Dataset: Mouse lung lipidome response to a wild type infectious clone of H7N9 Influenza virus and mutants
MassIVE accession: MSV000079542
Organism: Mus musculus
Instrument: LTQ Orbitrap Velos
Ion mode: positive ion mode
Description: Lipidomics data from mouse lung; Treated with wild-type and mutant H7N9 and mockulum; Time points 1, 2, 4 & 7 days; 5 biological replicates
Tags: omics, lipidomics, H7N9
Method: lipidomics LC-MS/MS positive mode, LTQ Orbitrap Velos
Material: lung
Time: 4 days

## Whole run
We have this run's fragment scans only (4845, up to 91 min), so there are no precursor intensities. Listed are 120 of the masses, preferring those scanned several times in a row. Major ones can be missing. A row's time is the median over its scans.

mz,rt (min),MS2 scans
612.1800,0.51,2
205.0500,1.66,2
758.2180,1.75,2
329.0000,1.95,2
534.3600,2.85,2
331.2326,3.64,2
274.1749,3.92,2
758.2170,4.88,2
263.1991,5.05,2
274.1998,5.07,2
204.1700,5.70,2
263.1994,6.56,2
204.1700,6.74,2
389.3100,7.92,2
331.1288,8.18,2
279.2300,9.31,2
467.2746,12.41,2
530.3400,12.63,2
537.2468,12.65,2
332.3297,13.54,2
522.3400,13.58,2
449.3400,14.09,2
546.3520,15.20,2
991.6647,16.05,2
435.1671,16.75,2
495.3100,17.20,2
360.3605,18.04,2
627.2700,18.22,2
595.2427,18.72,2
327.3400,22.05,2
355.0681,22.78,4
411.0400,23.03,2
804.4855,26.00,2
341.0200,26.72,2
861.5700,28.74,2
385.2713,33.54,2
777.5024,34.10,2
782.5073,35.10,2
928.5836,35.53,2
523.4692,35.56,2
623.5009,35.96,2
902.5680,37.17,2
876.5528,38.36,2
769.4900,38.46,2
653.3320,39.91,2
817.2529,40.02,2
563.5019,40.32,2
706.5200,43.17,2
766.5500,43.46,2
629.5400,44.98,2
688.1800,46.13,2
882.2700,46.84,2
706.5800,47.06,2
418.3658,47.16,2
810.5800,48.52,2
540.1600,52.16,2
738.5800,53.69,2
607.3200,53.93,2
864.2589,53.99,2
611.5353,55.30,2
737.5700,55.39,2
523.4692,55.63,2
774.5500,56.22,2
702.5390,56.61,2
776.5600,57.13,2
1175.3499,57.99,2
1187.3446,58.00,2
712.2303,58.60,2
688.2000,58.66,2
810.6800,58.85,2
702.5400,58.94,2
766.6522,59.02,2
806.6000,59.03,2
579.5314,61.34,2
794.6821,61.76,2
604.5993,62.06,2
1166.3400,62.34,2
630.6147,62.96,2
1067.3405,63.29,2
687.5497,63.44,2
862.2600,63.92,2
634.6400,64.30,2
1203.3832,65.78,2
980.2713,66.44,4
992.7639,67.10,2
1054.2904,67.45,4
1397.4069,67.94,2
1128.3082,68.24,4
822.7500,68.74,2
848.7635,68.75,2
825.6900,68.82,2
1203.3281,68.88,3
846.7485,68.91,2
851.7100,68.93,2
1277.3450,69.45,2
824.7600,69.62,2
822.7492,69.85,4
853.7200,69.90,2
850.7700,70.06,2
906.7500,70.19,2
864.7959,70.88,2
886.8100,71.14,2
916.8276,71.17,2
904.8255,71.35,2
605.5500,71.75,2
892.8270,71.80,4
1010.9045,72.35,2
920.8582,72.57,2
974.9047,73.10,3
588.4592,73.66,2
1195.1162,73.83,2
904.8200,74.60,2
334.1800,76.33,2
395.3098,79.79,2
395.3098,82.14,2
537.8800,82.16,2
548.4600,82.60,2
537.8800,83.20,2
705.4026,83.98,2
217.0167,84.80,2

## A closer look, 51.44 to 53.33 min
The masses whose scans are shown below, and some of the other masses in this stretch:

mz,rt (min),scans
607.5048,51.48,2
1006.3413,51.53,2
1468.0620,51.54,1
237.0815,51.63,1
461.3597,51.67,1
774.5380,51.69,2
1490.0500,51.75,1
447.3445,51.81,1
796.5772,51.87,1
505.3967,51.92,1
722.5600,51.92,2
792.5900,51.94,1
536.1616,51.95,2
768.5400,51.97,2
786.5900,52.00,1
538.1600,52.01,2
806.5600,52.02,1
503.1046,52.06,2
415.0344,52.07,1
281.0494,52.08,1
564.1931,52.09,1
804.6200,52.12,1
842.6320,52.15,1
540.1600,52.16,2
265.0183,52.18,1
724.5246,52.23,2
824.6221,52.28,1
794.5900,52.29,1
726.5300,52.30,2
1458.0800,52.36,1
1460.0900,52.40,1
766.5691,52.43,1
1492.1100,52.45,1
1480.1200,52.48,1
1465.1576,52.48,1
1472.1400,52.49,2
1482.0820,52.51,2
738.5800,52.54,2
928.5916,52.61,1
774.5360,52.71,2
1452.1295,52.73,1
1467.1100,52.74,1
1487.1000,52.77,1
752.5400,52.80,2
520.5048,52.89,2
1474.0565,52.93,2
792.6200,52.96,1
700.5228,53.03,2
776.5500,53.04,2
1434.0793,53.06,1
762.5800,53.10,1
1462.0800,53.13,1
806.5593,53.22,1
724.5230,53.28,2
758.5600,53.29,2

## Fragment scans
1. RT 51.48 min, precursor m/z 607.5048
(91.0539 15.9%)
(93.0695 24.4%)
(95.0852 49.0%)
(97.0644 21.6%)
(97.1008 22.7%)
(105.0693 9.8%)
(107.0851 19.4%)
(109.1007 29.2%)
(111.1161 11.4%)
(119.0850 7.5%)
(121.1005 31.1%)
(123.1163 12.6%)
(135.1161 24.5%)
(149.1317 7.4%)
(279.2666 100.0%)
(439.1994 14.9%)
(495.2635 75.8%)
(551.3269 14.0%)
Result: Small ions: 149.1317 C11H17+, 135.1161 C10H15+, 123.1163 C9H15+, 121.1005 C9H13+, 119.0850 C9H11+, 111.1161 C8H15+, 109.1007 C8H13+, 107.0851 C8H11+, 105.0693 C8H9+, 97.1008 C7H13+, 97.0644 C6H9O+, 95.0852 C7H11+, 93.0695 C7H9+, 91.0539 C7H7+. Commonly read as 91.0539 (benzyl or tropylium), though other structures fit.

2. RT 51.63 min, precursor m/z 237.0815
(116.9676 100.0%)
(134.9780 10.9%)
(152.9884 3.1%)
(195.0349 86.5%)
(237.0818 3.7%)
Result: Reads as inorganic or metal-containing ion. Estimated probability 0.93.

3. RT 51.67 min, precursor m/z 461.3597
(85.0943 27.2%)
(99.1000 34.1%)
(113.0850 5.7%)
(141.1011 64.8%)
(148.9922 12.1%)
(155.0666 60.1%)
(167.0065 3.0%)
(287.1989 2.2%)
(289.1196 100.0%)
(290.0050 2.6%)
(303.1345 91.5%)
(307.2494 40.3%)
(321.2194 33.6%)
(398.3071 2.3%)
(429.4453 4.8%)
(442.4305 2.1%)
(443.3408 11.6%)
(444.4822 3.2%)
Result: Best ion formula, uncertain: C29H49O4+. A better scan would help confirm this. Much of the strong signal is not assigned to this ion.

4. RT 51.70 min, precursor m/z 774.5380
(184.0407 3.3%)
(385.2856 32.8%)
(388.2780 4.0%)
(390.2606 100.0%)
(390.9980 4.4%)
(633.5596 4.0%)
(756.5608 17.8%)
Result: Best ion formula, uncertain: C45H77NO7P+. A better scan would help confirm this. Estimated probability 0.80.
Peaks: m/z 633.5596 C44H73O2+; m/z 390.2606 C23H36NO4+; m/z 385.2856 C22H42O3P+

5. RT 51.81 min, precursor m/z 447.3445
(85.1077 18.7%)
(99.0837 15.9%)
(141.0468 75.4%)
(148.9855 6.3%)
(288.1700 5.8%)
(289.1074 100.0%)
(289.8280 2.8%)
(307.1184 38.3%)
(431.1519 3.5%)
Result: Best ion formula, uncertain: C28H47O4+. A better scan would help confirm this. Much of the strong signal is not assigned to this ion.

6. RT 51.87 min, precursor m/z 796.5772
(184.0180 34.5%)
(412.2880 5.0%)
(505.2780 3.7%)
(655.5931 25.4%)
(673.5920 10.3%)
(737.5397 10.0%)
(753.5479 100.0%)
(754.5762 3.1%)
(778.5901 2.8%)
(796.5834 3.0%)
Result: Best ion formula, uncertain: C45H83NO8P+. A better scan would help confirm this.

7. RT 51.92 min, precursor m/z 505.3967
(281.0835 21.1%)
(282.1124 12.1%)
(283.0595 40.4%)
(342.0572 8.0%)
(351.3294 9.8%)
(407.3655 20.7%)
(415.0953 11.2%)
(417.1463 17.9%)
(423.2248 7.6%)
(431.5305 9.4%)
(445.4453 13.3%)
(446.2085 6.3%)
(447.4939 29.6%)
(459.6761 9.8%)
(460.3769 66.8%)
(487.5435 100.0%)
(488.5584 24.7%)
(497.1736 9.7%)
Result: Reads as siloxane background ion. A better scan would help confirm this. Estimated probability 0.93.

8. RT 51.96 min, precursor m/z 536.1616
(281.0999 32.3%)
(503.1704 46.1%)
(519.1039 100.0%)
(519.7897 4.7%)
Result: Reads as siloxane background ion. A better scan would help confirm this. Estimated probability 0.93.

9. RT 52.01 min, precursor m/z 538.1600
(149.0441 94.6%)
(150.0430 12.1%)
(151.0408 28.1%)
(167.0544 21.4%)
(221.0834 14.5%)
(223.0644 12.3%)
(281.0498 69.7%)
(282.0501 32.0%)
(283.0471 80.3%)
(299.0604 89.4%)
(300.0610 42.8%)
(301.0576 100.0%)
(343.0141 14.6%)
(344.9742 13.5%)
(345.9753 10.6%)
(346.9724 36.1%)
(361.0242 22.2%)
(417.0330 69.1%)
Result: Small ions: 149.0441 C5H9O5+.

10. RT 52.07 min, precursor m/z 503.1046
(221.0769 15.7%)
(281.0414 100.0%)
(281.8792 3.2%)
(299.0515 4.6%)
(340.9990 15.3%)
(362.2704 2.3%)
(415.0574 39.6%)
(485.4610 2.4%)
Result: Reads as nickel adduct ion (NiC15H31N3O10S+). Estimated probability 0.58.

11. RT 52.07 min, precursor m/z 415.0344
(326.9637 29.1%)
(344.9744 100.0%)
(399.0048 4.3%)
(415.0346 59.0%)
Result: Reads as inorganic or metal-containing ion. Estimated probability 0.80.

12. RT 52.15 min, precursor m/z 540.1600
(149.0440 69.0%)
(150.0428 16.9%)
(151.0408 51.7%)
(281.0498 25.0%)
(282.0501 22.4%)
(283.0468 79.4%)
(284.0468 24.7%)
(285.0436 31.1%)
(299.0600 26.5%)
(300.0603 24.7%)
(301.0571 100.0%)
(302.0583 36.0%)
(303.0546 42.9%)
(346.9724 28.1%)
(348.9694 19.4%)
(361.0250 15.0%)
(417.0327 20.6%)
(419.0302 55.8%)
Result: Small ions: 149.0440 C5H9O5+.

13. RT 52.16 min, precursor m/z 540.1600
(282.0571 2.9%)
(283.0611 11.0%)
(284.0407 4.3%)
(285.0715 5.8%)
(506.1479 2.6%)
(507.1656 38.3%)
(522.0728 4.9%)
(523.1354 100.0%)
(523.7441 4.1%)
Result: Mass differences fit NH3 to 523.1354. Ranked ion formulas (unconfirmed): C23H30N3O10S+ 0.27.

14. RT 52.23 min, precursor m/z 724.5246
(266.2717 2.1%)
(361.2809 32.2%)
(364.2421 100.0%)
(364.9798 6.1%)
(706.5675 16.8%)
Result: Composition C41H75NO7P+; not identified further. A better scan would help confirm this.

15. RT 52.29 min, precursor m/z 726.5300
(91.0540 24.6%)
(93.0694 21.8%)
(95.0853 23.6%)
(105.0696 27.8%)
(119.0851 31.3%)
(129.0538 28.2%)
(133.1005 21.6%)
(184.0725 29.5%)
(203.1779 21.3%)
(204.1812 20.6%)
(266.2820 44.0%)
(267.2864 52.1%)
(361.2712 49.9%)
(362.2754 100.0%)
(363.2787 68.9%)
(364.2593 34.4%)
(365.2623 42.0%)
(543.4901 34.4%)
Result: Best ion formula, uncertain: C41H75NO7P+. What was isolated is the M+2 isotope of that ion. Estimated probability 0.56.

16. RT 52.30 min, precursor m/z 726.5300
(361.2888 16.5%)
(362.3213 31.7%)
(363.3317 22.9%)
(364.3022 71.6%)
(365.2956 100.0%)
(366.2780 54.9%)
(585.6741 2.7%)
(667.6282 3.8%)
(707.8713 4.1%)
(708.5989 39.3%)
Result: Best ion formula, uncertain: C41H75NO7P+. What was isolated is the M+2 isotope of that ion. Estimated probability 0.60.

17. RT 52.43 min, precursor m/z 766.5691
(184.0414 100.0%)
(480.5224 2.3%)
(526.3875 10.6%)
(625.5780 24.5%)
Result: Best ion formula, uncertain: C44H81NO7P+. A better scan would help confirm this. Much of the strong signal is not assigned to this ion.

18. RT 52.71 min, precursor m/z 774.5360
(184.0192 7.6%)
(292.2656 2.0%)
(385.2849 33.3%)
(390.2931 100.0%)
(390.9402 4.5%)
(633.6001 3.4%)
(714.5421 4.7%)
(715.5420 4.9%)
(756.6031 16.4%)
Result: Composition C45H77NO7P+; not identified further. A better scan would help confirm this.

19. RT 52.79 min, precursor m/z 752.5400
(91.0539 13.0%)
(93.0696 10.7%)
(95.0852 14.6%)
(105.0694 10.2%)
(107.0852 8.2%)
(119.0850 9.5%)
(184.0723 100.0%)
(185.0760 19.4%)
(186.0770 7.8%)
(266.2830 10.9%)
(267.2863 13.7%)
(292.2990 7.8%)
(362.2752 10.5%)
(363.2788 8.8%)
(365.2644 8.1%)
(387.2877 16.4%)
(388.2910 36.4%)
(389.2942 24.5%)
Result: Small ions: 119.0850 C9H11+, 107.0852 C8H11+, 105.0694 C8H9+, 95.0852 C7H11+, 93.0696 C7H9+, 91.0539 C7H7+.

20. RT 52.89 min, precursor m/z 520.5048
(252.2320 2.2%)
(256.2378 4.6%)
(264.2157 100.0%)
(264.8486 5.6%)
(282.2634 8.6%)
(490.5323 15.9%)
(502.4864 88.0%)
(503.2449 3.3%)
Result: Composition C34H66NO2+; not identified further. A better scan would help confirm this. Much of the strong signal is not assigned to this ion.

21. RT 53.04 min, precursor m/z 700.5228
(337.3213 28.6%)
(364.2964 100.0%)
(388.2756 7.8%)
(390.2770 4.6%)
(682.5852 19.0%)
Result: Composition C39H75NO7P+; not identified further. A better scan would help confirm this. Estimated probability 0.97.
Peaks: m/z 364.2964 C19H43NO3P+

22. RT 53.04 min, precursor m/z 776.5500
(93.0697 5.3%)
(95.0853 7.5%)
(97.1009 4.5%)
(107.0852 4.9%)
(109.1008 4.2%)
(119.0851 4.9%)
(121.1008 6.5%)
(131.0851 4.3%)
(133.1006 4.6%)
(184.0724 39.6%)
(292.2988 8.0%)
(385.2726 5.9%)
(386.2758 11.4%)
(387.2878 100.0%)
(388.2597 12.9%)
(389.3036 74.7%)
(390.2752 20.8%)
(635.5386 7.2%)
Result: Best ion formula, uncertain: C45H79NO7P+. A better scan would help confirm this. Estimated probability 0.61.
Peaks: m/z 635.5386 C43H71O3+; m/z 390.2752 C20H41NO4P+; m/z 389.3036 C25H41O3+; m/z 388.2597 C20H39NO4P+; m/z 387.2878 C25H39O3+; m/z 385.2726 C25H37O3+; m/z 292.2988 C20H38N+; m/z 184.0724 C5H15NO4P+; m/z 133.1006 C10H13+; m/z 131.0851 C10H11+; m/z 121.1008 C9H13+; m/z 119.0851 C9H11+; m/z 109.1008 C8H13+; m/z 107.0852 C8H11+; m/z 97.1009 C7H13+; m/z 95.0853 C7H11+; m/z 93.0697 C7H9+

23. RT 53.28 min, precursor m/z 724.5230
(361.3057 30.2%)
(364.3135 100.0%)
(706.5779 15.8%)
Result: Composition C41H75NO7P+; not identified further. A better scan would help confirm this.

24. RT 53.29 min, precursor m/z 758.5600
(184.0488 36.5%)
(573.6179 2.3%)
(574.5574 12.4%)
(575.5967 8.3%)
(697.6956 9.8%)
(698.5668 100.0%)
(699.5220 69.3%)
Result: Best ion formula, uncertain: C42H81NO8P+.

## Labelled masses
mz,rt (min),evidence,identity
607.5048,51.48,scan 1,not assigned
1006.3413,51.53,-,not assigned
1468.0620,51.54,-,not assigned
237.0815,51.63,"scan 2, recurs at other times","probably an inorganic or metal-containing ion (perhaps background, or a peak's tail)"
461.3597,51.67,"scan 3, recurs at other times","tentatively C29H49O4+ (the spectrum may be mixed) (perhaps background, or a peak's tail)"
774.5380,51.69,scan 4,tentatively C45H77NO7P+
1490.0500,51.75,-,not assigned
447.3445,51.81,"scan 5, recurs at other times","tentatively C28H47O4+ (the spectrum may be mixed) (perhaps background, or a peak's tail)"
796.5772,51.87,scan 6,tentatively C45H83NO8P+
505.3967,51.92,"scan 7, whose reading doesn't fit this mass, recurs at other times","not assigned (perhaps background, or a peak's tail)"
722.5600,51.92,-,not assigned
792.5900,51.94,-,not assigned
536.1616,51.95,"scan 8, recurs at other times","probably a siloxane background ion (perhaps background, or a peak's tail)"
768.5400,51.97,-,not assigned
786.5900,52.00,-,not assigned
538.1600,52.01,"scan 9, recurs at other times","not assigned (perhaps background, or a peak's tail)"
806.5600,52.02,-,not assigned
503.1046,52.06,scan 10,probably a nickel adduct ion
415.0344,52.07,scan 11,probably an inorganic or metal-containing ion
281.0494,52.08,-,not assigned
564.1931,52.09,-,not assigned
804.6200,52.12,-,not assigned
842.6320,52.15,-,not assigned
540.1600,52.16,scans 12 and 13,not assigned
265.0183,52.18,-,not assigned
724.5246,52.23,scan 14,probably C41H75NO7P+
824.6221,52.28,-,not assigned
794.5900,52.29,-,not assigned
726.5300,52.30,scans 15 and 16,perhaps an isotope peak of C41H75NO7P+
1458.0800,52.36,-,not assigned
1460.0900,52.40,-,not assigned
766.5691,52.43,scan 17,tentatively C44H81NO7P+ (the spectrum may be mixed)
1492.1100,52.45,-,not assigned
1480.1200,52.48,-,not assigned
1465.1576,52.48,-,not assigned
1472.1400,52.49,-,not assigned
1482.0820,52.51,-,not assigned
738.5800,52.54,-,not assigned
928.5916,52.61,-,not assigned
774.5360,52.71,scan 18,probably C45H77NO7P+
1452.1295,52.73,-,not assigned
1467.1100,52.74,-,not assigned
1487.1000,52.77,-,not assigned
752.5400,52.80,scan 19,not assigned
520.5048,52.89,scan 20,probably C34H66NO2+ (the spectrum may be mixed)
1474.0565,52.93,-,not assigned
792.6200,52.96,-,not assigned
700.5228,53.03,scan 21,probably C39H75NO7P+
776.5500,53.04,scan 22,tentatively C45H79NO7P+
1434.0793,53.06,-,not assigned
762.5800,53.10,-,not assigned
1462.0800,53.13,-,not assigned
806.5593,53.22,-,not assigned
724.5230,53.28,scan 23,probably C41H75NO7P+
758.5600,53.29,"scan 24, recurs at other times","tentatively C42H81NO8P+ (perhaps background, or a peak's tail)"